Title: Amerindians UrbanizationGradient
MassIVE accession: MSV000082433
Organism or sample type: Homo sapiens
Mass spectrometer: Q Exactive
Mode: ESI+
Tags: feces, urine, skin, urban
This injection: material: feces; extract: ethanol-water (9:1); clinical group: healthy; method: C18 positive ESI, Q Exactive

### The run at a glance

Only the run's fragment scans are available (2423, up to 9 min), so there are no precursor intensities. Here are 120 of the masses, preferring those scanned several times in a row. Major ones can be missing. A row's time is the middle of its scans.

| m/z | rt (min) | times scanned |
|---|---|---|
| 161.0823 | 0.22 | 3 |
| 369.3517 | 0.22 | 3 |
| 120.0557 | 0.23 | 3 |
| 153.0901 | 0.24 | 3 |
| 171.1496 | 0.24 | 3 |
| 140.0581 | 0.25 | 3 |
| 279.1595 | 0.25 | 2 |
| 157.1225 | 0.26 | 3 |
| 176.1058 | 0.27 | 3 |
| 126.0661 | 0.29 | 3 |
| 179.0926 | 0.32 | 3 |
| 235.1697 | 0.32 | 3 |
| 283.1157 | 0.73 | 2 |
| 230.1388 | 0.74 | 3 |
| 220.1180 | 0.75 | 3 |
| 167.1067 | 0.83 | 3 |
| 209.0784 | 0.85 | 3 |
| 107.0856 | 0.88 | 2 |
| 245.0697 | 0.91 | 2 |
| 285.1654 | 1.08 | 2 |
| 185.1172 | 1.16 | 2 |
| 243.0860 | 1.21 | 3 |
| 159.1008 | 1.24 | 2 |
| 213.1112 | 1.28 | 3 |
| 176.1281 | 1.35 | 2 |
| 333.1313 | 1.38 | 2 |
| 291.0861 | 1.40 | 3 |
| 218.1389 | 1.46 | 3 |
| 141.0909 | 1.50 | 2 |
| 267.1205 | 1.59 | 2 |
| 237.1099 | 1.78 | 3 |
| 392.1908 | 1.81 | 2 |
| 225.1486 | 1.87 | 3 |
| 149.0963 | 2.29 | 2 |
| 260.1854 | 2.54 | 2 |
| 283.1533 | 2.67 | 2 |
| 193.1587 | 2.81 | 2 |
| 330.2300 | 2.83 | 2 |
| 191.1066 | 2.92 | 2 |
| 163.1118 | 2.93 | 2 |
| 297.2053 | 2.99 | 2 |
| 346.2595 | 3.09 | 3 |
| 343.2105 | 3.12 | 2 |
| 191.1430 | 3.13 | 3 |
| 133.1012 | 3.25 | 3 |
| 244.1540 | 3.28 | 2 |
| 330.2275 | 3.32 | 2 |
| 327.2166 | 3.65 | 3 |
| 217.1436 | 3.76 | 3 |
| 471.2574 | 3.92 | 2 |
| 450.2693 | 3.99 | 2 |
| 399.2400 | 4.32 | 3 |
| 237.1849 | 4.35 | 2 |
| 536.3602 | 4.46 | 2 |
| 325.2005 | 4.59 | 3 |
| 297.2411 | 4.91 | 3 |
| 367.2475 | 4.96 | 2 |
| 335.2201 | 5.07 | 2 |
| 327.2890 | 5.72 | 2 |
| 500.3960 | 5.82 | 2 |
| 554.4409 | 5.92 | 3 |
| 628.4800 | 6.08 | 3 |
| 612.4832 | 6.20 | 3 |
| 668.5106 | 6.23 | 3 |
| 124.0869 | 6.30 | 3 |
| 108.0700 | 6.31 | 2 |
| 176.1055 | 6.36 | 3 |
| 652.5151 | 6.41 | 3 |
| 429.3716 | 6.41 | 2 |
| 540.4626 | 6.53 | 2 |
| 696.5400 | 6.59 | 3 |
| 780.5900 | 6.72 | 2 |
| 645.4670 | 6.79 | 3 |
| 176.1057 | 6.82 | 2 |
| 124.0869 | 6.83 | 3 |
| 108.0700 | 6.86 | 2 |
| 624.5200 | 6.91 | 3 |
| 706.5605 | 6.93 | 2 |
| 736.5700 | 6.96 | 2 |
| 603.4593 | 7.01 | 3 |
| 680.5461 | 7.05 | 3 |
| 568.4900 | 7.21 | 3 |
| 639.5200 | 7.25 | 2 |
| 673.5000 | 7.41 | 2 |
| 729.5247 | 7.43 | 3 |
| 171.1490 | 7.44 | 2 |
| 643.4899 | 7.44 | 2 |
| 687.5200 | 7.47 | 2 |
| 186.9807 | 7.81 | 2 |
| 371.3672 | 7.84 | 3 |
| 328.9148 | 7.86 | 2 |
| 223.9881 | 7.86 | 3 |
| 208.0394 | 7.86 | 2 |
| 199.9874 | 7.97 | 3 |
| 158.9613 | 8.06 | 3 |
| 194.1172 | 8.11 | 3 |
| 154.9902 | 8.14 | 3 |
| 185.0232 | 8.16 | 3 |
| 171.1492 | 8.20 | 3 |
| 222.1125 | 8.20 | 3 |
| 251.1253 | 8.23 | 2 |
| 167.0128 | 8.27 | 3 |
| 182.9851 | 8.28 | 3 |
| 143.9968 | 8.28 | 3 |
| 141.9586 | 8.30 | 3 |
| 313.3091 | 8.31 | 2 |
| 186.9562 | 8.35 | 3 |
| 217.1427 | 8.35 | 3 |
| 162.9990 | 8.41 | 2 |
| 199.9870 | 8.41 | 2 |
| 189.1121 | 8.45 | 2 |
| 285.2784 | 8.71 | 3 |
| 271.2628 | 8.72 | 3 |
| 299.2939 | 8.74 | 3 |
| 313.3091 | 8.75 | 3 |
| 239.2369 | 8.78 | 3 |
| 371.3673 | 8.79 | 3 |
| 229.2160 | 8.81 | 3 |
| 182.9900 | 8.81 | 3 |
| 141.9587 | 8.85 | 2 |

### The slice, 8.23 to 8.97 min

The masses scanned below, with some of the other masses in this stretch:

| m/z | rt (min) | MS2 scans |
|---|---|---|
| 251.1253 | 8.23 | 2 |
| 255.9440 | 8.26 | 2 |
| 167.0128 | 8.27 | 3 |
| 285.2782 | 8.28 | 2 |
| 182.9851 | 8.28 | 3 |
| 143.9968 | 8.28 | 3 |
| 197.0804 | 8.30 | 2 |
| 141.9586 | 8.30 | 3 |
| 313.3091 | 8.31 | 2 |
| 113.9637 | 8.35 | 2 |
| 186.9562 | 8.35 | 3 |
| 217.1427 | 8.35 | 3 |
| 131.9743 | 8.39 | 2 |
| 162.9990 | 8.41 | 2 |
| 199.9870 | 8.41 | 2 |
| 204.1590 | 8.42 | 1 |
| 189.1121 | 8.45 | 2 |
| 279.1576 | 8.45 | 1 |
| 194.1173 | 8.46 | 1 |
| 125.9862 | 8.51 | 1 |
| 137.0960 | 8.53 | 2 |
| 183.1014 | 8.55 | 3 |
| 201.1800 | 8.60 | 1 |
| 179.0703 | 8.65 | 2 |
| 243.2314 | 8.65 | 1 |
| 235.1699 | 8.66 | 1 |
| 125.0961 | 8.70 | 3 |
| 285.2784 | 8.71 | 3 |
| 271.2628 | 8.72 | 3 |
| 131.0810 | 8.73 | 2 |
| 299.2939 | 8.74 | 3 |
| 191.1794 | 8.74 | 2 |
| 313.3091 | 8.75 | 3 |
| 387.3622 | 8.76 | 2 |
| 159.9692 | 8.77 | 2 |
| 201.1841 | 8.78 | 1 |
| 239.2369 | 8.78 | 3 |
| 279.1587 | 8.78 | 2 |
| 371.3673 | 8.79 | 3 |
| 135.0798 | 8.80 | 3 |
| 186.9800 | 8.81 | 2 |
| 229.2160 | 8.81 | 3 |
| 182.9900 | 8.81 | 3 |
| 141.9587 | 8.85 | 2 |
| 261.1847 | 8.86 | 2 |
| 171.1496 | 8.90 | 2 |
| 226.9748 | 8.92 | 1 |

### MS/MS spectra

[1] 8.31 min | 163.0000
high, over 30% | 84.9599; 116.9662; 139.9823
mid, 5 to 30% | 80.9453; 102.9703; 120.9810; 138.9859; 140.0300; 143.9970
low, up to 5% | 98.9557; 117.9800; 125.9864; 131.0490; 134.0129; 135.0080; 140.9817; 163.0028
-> Reads as inorganic or metal-containing ion. Estimated probability 0.80.

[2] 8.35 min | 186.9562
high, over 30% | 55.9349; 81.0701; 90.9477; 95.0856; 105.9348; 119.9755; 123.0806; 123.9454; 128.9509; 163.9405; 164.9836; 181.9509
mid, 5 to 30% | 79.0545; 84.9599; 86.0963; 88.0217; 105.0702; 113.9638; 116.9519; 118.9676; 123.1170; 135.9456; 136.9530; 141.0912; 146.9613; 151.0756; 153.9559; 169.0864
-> Reads as inorganic or metal-containing ion. Estimated probability 0.80.

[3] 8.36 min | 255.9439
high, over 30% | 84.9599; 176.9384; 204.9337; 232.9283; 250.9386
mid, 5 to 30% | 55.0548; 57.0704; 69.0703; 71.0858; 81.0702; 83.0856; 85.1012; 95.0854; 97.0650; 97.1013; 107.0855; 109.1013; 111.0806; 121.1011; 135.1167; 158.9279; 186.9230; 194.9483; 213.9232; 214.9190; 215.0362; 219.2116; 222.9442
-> Reads as inorganic or metal-containing ion. Estimated probability 0.80.

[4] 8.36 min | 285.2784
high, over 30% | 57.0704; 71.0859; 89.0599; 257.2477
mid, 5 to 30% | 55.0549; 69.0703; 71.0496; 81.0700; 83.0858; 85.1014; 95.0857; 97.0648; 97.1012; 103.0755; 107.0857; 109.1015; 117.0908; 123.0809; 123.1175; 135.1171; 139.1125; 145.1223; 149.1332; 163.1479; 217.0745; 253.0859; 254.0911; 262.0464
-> Tentatively the lipid FA 16:0 ethyl ester (C18H36O2, [M+H]+). Estimated probability 0.63.
Peak assignments: m/z 257.2477 C16H33O2+ (loss of C2H4) | m/z 149.1332 C11H17+ | m/z 145.1223 C8H17O2+ | m/z 139.1125 C9H15O+ | m/z 123.1175 C9H15+ | m/z 117.0908 C6H13O2+ | m/z 109.1015 C8H13+ | m/z 107.0857 C8H11+ | m/z 103.0755 C5H11O2+ | m/z 97.1012 C7H13+ | m/z 97.0648 C6H9O+ | m/z 95.0857 C7H11+ | m/z 85.1014 C6H13+ | m/z 83.0858 C6H11+ | m/z 81.0700 C6H9+ | m/z 71.0859 C5H11+ | m/z 71.0496 C4H7O+ | m/z 69.0703 C5H9+ | m/z 57.0704 C4H9+ | m/z 55.0549 C4H7+

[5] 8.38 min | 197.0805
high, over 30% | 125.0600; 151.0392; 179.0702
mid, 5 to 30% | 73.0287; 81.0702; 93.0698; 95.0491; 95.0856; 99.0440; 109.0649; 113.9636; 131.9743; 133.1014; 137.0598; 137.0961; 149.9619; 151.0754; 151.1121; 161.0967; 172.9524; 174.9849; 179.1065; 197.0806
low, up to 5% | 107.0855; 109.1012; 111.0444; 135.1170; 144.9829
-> Tentatively beta-Hydroxypropiovanillone, COc1cc(C(=O)CCO)ccc1O (C10H12O4, [M+H]+). Estimated probability 0.59.
Structure candidates for C10H12O4 [M+H]+, most likely first: 0.59 beta-Hydroxypropiovanillone, COc1cc(C(=O)CCO)ccc1O | 0.03 2,4'-dihydroxy-3'-methoxypropiophenone, COc1cc(C(=O)C(C)O)ccc1O | 0.38 other
Peak assignments: m/z 197.0806 C10H13O4+ precursor | m/z 179.0702 C10H11O3+ (loss of H2O) | m/z 151.0754 C9H11O2+ (loss of CH2O2) | m/z 151.0392 C8H7O3+ (loss of C2H6O) | m/z 137.0598 C8H9O2+ (loss of C2H4O2) | m/z 125.0600 C7H9O2+ (loss of C3H4O2) | m/z 111.0444 C6H7O2+ (loss of C4H6O2) | m/z 109.1012 C8H13+ (loss of C2O4) | m/z 109.0649 C7H9O+ (loss of C3H4O3) | m/z 107.0855 C8H11+ (loss of C2H2O4) | m/z 99.0440 C5H7O2+ (loss of C5H6O2) | m/z 95.0856 C7H11+ | m/z 95.0491 C6H7O+ | m/z 93.0698 C7H9+ | m/z 81.0702 C6H9+ | m/z 73.0287 C3H5O2+

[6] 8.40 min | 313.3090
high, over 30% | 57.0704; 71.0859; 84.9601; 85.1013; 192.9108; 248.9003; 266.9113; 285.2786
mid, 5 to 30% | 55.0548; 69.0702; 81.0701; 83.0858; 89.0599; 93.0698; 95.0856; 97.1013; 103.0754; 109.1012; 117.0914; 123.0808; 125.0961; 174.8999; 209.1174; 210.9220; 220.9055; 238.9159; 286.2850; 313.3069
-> C20H41O2+; most likely C20H40O2 as [M+H]+. No structure assigned. This scan alone may not settle the call. Estimated probability 0.84.
Peak assignments: m/z 313.3069 C20H41O2+ precursor | m/z 285.2786 C18H37O2+ (loss of C2H4) | m/z 117.0914 C6H13O2+ | m/z 109.1012 C8H13+ | m/z 103.0754 C5H11O2+ | m/z 97.1013 C7H13+ | m/z 95.0856 C7H11+ | m/z 93.0698 C7H9+ | m/z 85.1013 C6H13+ | m/z 83.0858 C6H11+ | m/z 81.0701 C6H9+ | m/z 71.0859 C5H11+ | m/z 69.0702 C5H9+ | m/z 57.0704 C4H9+ | m/z 55.0548 C4H7+

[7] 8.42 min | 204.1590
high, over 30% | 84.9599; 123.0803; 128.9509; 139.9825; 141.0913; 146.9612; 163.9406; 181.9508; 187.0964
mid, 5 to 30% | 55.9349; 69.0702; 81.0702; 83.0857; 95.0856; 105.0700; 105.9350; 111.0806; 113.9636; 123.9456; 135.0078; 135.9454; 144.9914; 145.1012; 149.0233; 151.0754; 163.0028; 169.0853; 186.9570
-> Ion formula probably C10H22NO3+. Much of the strong signal is not assigned to this ion.

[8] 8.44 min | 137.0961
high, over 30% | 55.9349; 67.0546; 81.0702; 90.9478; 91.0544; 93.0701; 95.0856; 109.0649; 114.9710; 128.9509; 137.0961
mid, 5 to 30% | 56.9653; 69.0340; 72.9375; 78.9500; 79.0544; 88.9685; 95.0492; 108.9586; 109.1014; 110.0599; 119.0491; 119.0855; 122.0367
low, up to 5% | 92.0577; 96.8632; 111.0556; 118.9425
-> Composition C9H13O+; not identified further. Estimated probability 1.00.
Peak assignments: m/z 137.0961 C9H13O+ precursor | m/z 119.0855 C9H11+ (loss of H2O) | m/z 109.1014 C8H13+ (loss of CO) | m/z 109.0649 C7H9O+ (loss of C2H4) | m/z 95.0856 C7H11+ (loss of C2H2O) | m/z 95.0492 C6H7O+ (loss of C3H6) | m/z 93.0701 C7H9+ (loss of C2H4O) | m/z 91.0544 C7H7+ (loss of C2H6O) | m/z 81.0702 C6H9+ (loss of C3H4O) | m/z 79.0544 C6H7+ (loss of C3H6O) | m/z 69.0340 C4H5O+ (loss of C5H8) | m/z 67.0546 C5H7+ (loss of C4H6O)

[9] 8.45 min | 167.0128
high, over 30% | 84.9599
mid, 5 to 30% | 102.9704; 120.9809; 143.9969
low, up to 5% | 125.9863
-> Reads as inorganic or metal-containing ion. Estimated probability 0.80.

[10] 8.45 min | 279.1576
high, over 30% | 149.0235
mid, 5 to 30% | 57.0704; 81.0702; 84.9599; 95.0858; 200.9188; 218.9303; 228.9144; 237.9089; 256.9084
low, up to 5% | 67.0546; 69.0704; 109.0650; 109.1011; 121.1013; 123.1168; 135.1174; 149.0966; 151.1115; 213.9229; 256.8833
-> [M+H]+ of C16H22O4; a weak lead is Dibutyl phthalate, CCCCOC(=O)c1ccccc1C(=O)OCCCC or something close to it. Estimated probability 0.57.
Peak assignments: m/z 149.0235 C8H5O3+ | m/z 95.0858 C7H11+ | m/z 81.0702 C6H9+ | m/z 57.0704 C4H9+

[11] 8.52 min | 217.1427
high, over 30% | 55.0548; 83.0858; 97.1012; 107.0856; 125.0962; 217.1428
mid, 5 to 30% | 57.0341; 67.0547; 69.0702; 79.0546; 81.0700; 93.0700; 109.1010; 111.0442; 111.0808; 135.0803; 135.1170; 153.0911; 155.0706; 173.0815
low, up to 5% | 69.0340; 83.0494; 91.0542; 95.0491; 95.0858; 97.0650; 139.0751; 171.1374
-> Tentatively the lipid MG 8:0;O (C11H22O5, [M+H-H2O]+). Estimated probability 0.91.
Peak assignments: m/z 217.1428 C11H21O4+ precursor | m/z 173.0815 C8H13O4+ (loss of C3H8) | m/z 171.1374 C10H19O2+ (loss of CH2O2) | m/z 155.0706 C8H11O3+ | m/z 153.0911 C9H13O2+ | m/z 135.0803 C9H11O+ | m/z 111.0808 C7H11O+ | m/z 111.0442 C6H7O2+ | m/z 109.1010 C8H13+ | m/z 107.0856 C8H11+ | m/z 97.1012 C7H13+ | m/z 97.0650 C6H9O+ | m/z 95.0858 C7H11+ | m/z 95.0491 C6H7O+ | m/z 93.0700 C7H9+ | m/z 91.0542 C7H7+ | m/z 83.0858 C6H11+ | m/z 83.0494 C5H7O+ | m/z 81.0700 C6H9+ | m/z 79.0546 C6H7+ | m/z 69.0702 C5H9+ | m/z 69.0340 C4H5O+ | m/z 67.0547 C5H7+ | m/z 57.0341 C3H5O+ | m/z 55.0548 C4H7+

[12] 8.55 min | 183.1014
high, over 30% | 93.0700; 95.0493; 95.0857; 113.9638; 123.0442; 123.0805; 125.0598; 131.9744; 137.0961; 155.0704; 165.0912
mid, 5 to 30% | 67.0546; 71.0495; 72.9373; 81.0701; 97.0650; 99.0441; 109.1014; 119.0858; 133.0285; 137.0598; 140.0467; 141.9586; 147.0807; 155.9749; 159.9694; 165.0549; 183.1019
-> C10H15O3+; most likely C10H14O3 as [M+H]+. No structure assigned. Estimated probability 0.80.
Peak assignments: m/z 183.1019 C10H15O3+ precursor | m/z 165.0912 C10H13O2+ (loss of H2O) | m/z 155.0704 C8H11O3+ (loss of C2H4) | m/z 147.0807 C10H11O+ (loss of 2 H2O) | m/z 140.0467 C7H8O3+• | m/z 137.0961 C9H13O+ (loss of CH2O2) | m/z 137.0598 C8H9O2+ (loss of C2H6O) | m/z 125.0598 C7H9O2+ (loss of C3H6O) | m/z 123.0442 C7H7O2+ (loss of C3H8O) | m/z 119.0858 C9H11+ (loss of CH2O2 + H2O) | m/z 109.1014 C8H13+ (loss of C2H2O3) | m/z 99.0441 C5H7O2+ (loss of C5H8O) | m/z 97.0650 C6H9O+ (loss of C4H6O2) | m/z 95.0857 C7H11+ (loss of C3H4O3) | m/z 95.0493 C6H7O+ (loss of C4H8O2) | m/z 93.0700 C7H9+ (loss of C3H6O3) | m/z 81.0701 C6H9+ | m/z 71.0495 C4H7O+ | m/z 67.0546 C5H7+

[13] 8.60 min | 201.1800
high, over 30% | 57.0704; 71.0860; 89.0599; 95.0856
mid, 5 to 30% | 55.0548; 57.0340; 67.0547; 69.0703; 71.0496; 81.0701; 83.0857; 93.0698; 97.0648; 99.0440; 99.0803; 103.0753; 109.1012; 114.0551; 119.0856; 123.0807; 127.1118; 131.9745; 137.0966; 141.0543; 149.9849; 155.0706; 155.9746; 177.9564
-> No annotation.

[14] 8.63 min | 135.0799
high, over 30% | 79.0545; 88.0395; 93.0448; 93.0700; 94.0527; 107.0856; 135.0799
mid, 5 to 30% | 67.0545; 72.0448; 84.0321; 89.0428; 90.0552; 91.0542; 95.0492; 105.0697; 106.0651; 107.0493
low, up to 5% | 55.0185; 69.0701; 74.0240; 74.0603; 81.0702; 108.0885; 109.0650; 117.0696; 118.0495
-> Ion formula probably C9H11O+. This scan alone may not settle the call.

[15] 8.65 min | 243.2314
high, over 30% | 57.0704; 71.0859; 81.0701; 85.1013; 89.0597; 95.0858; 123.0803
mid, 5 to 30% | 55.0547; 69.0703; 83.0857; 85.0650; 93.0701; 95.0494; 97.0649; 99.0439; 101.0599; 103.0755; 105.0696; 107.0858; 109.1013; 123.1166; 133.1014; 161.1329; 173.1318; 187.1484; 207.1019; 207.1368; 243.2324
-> C15H31O2+; most likely C15H30O2 as [M+H]+. No structure assigned. Estimated probability 0.94. Class: Fatty Acyls.
Structure candidates for C15H30O2 [M+H]+, most likely first: 0.12 Pentadecanoic acid, CCCCCCCCCCCCCCC(=O)O | 0.04 Methyl tetradecanoate, CCCCCCCCCCCCCC(=O)OC | 0.84 other
Peak assignments: m/z 243.2324 C15H31O2+ precursor | m/z 123.1166 C9H15+ | m/z 109.1013 C8H13+ | m/z 107.0858 C8H11+ | m/z 103.0755 C5H11O2+ | m/z 101.0599 C5H9O2+ | m/z 97.0649 C6H9O+ | m/z 95.0858 C7H11+ | m/z 93.0701 C7H9+ | m/z 85.1013 C6H13+ | m/z 85.0650 C5H9O+ | m/z 83.0857 C6H11+ | m/z 81.0701 C6H9+ | m/z 71.0859 C5H11+ | m/z 69.0703 C5H9+ | m/z 57.0704 C4H9+ | m/z 55.0547 C4H7+

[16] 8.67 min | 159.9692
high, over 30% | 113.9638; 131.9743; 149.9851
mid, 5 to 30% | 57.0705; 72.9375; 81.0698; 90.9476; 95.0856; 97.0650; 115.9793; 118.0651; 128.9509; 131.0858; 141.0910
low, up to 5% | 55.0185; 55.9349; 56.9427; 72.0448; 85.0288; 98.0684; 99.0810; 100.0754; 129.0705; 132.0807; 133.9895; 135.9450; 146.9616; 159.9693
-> Reads as inorganic or metal-containing ion. Estimated probability 0.80.

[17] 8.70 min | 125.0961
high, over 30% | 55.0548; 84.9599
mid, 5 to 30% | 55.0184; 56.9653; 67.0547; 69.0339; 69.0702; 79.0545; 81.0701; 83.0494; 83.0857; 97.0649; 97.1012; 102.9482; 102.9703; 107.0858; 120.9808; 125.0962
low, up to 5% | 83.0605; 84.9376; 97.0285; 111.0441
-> C8H13O+; most likely C8H12O as [M+H]+. No structure assigned. Much of the strong signal is not assigned to this ion.

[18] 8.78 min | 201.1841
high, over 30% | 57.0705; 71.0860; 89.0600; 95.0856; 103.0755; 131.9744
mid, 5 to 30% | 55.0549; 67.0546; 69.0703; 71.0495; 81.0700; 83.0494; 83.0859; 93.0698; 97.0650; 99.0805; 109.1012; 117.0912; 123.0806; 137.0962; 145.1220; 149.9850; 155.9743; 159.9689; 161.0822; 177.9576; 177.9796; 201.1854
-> [M+H]+ of C12H24O2; a weak lead is Dodecanoic acid, CCCCCCCCCCCC(=O)O or something close to it. Estimated probability 0.68.
Structure candidates for C12H24O2 [M+H]+, most likely first: 0.39 Dodecanoic acid, CCCCCCCCCCCC(=O)O | 0.61 other
Peak assignments: m/z 201.1854 C12H25O2+ precursor | m/z 145.1220 C8H17O2+ (loss of C4H8) | m/z 117.0912 C6H13O2+ (loss of C6H12) | m/z 109.1012 C8H13+ | m/z 103.0755 C5H11O2+ (loss of C7H14) | m/z 99.0805 C6H11O+ | m/z 97.0650 C6H9O+ | m/z 95.0856 C7H11+ | m/z 93.0698 C7H9+ | m/z 83.0859 C6H11+ | m/z 83.0494 C5H7O+ | m/z 81.0700 C6H9+ | m/z 71.0860 C5H11+ | m/z 71.0495 C4H7O+ | m/z 69.0703 C5H9+ | m/z 67.0546 C5H7+ | m/z 57.0705 C4H9+ | m/z 55.0549 C4H7+

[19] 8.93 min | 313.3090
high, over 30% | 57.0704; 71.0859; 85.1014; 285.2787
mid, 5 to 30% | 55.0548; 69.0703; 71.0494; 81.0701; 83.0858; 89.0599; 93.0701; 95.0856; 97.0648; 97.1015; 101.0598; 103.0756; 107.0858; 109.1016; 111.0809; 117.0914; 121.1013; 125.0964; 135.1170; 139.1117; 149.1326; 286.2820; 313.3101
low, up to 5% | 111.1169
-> C20H41O2+; most likely C20H40O2 as [M+H]+. No structure assigned. Estimated probability 0.99.
Peak assignments: m/z 313.3101 C20H41O2+ precursor | m/z 285.2787 C18H37O2+ (loss of C2H4) | m/z 149.1326 C11H17+ | m/z 139.1117 C9H15O+ | m/z 117.0914 C6H13O2+ | m/z 111.0809 C7H11O+ | m/z 109.1016 C8H13+ | m/z 107.0858 C8H11+ | m/z 103.0756 C5H11O2+ | m/z 101.0598 C5H9O2+ | m/z 97.1015 C7H13+ | m/z 97.0648 C6H9O+ | m/z 95.0856 C7H11+ | m/z 93.0701 C7H9+ | m/z 85.1014 C6H13+ | m/z 83.0858 C6H11+ | m/z 81.0701 C6H9+ | m/z 71.0859 C5H11+ | m/z 71.0494 C4H7O+ | m/z 69.0703 C5H9+ | m/z 57.0704 C4H9+ | m/z 55.0548 C4H7+

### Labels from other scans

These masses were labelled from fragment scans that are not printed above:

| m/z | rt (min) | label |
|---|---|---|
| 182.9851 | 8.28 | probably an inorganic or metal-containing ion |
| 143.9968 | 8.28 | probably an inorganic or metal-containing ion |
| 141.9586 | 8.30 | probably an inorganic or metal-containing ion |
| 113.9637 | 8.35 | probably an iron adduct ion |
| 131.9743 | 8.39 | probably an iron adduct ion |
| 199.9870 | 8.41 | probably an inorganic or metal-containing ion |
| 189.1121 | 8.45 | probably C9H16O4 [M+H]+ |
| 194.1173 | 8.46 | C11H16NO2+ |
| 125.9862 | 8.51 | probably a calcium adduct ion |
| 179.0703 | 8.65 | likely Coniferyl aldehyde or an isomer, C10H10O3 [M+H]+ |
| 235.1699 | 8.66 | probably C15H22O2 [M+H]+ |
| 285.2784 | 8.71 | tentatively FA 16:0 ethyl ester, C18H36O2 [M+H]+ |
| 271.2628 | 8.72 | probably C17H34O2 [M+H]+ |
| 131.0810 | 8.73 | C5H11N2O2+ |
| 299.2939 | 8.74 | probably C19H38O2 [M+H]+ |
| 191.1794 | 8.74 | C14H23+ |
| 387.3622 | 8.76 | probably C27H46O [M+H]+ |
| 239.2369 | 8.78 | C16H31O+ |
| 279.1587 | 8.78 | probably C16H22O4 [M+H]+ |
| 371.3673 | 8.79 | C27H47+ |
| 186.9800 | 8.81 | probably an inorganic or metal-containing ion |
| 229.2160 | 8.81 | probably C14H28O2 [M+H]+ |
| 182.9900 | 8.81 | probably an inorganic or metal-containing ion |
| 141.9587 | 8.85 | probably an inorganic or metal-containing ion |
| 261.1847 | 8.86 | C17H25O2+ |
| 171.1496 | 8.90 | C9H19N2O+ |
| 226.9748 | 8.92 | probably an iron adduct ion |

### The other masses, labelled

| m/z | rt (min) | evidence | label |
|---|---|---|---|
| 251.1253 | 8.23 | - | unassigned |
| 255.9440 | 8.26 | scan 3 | probably an inorganic or metal-containing ion |
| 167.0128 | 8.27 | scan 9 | probably an inorganic or metal-containing ion |
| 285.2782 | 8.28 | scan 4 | tentatively FA 16:0 ethyl ester, C18H36O2 [M+H]+ |
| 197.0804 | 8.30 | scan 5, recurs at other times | tentatively beta-Hydroxypropiovanillone, C10H12O4 [M+H]+ (perhaps background, or a peak's tail) |
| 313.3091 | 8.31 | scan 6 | probably C20H40O2 [M+H]+ |
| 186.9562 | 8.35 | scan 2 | probably an inorganic or metal-containing ion |
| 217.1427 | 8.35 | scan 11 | tentatively MG 8:0;O, C11H22O5 [M+H-H2O]+ |
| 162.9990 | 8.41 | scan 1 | probably an inorganic or metal-containing ion |
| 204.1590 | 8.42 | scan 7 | tentatively C10H22NO3+ (the spectrum may be mixed) |
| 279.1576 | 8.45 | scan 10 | tentatively Dibutyl phthalate or an isomer, C16H22O4 [M+H]+, usually a lab contaminant |
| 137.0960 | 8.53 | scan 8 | C9H13O+ |
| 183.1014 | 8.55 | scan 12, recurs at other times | probably C10H14O3 [M+H]+ (perhaps background, or a peak's tail) |
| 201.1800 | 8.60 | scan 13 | unassigned |
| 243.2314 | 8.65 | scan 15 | probably C15H30O2 [M+H]+ |
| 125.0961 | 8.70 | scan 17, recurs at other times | probably C8H12O [M+H]+ (the spectrum may be mixed) (perhaps background, or a peak's tail) |
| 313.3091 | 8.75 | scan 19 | probably C20H40O2 [M+H]+ |
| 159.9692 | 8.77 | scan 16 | probably an inorganic or metal-containing ion |
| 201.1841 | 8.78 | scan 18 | tentatively Dodecanoic acid or an isomer, C12H24O2 [M+H]+ |
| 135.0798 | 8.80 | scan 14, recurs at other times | tentatively C9H11O+ (perhaps background, or a peak's tail) |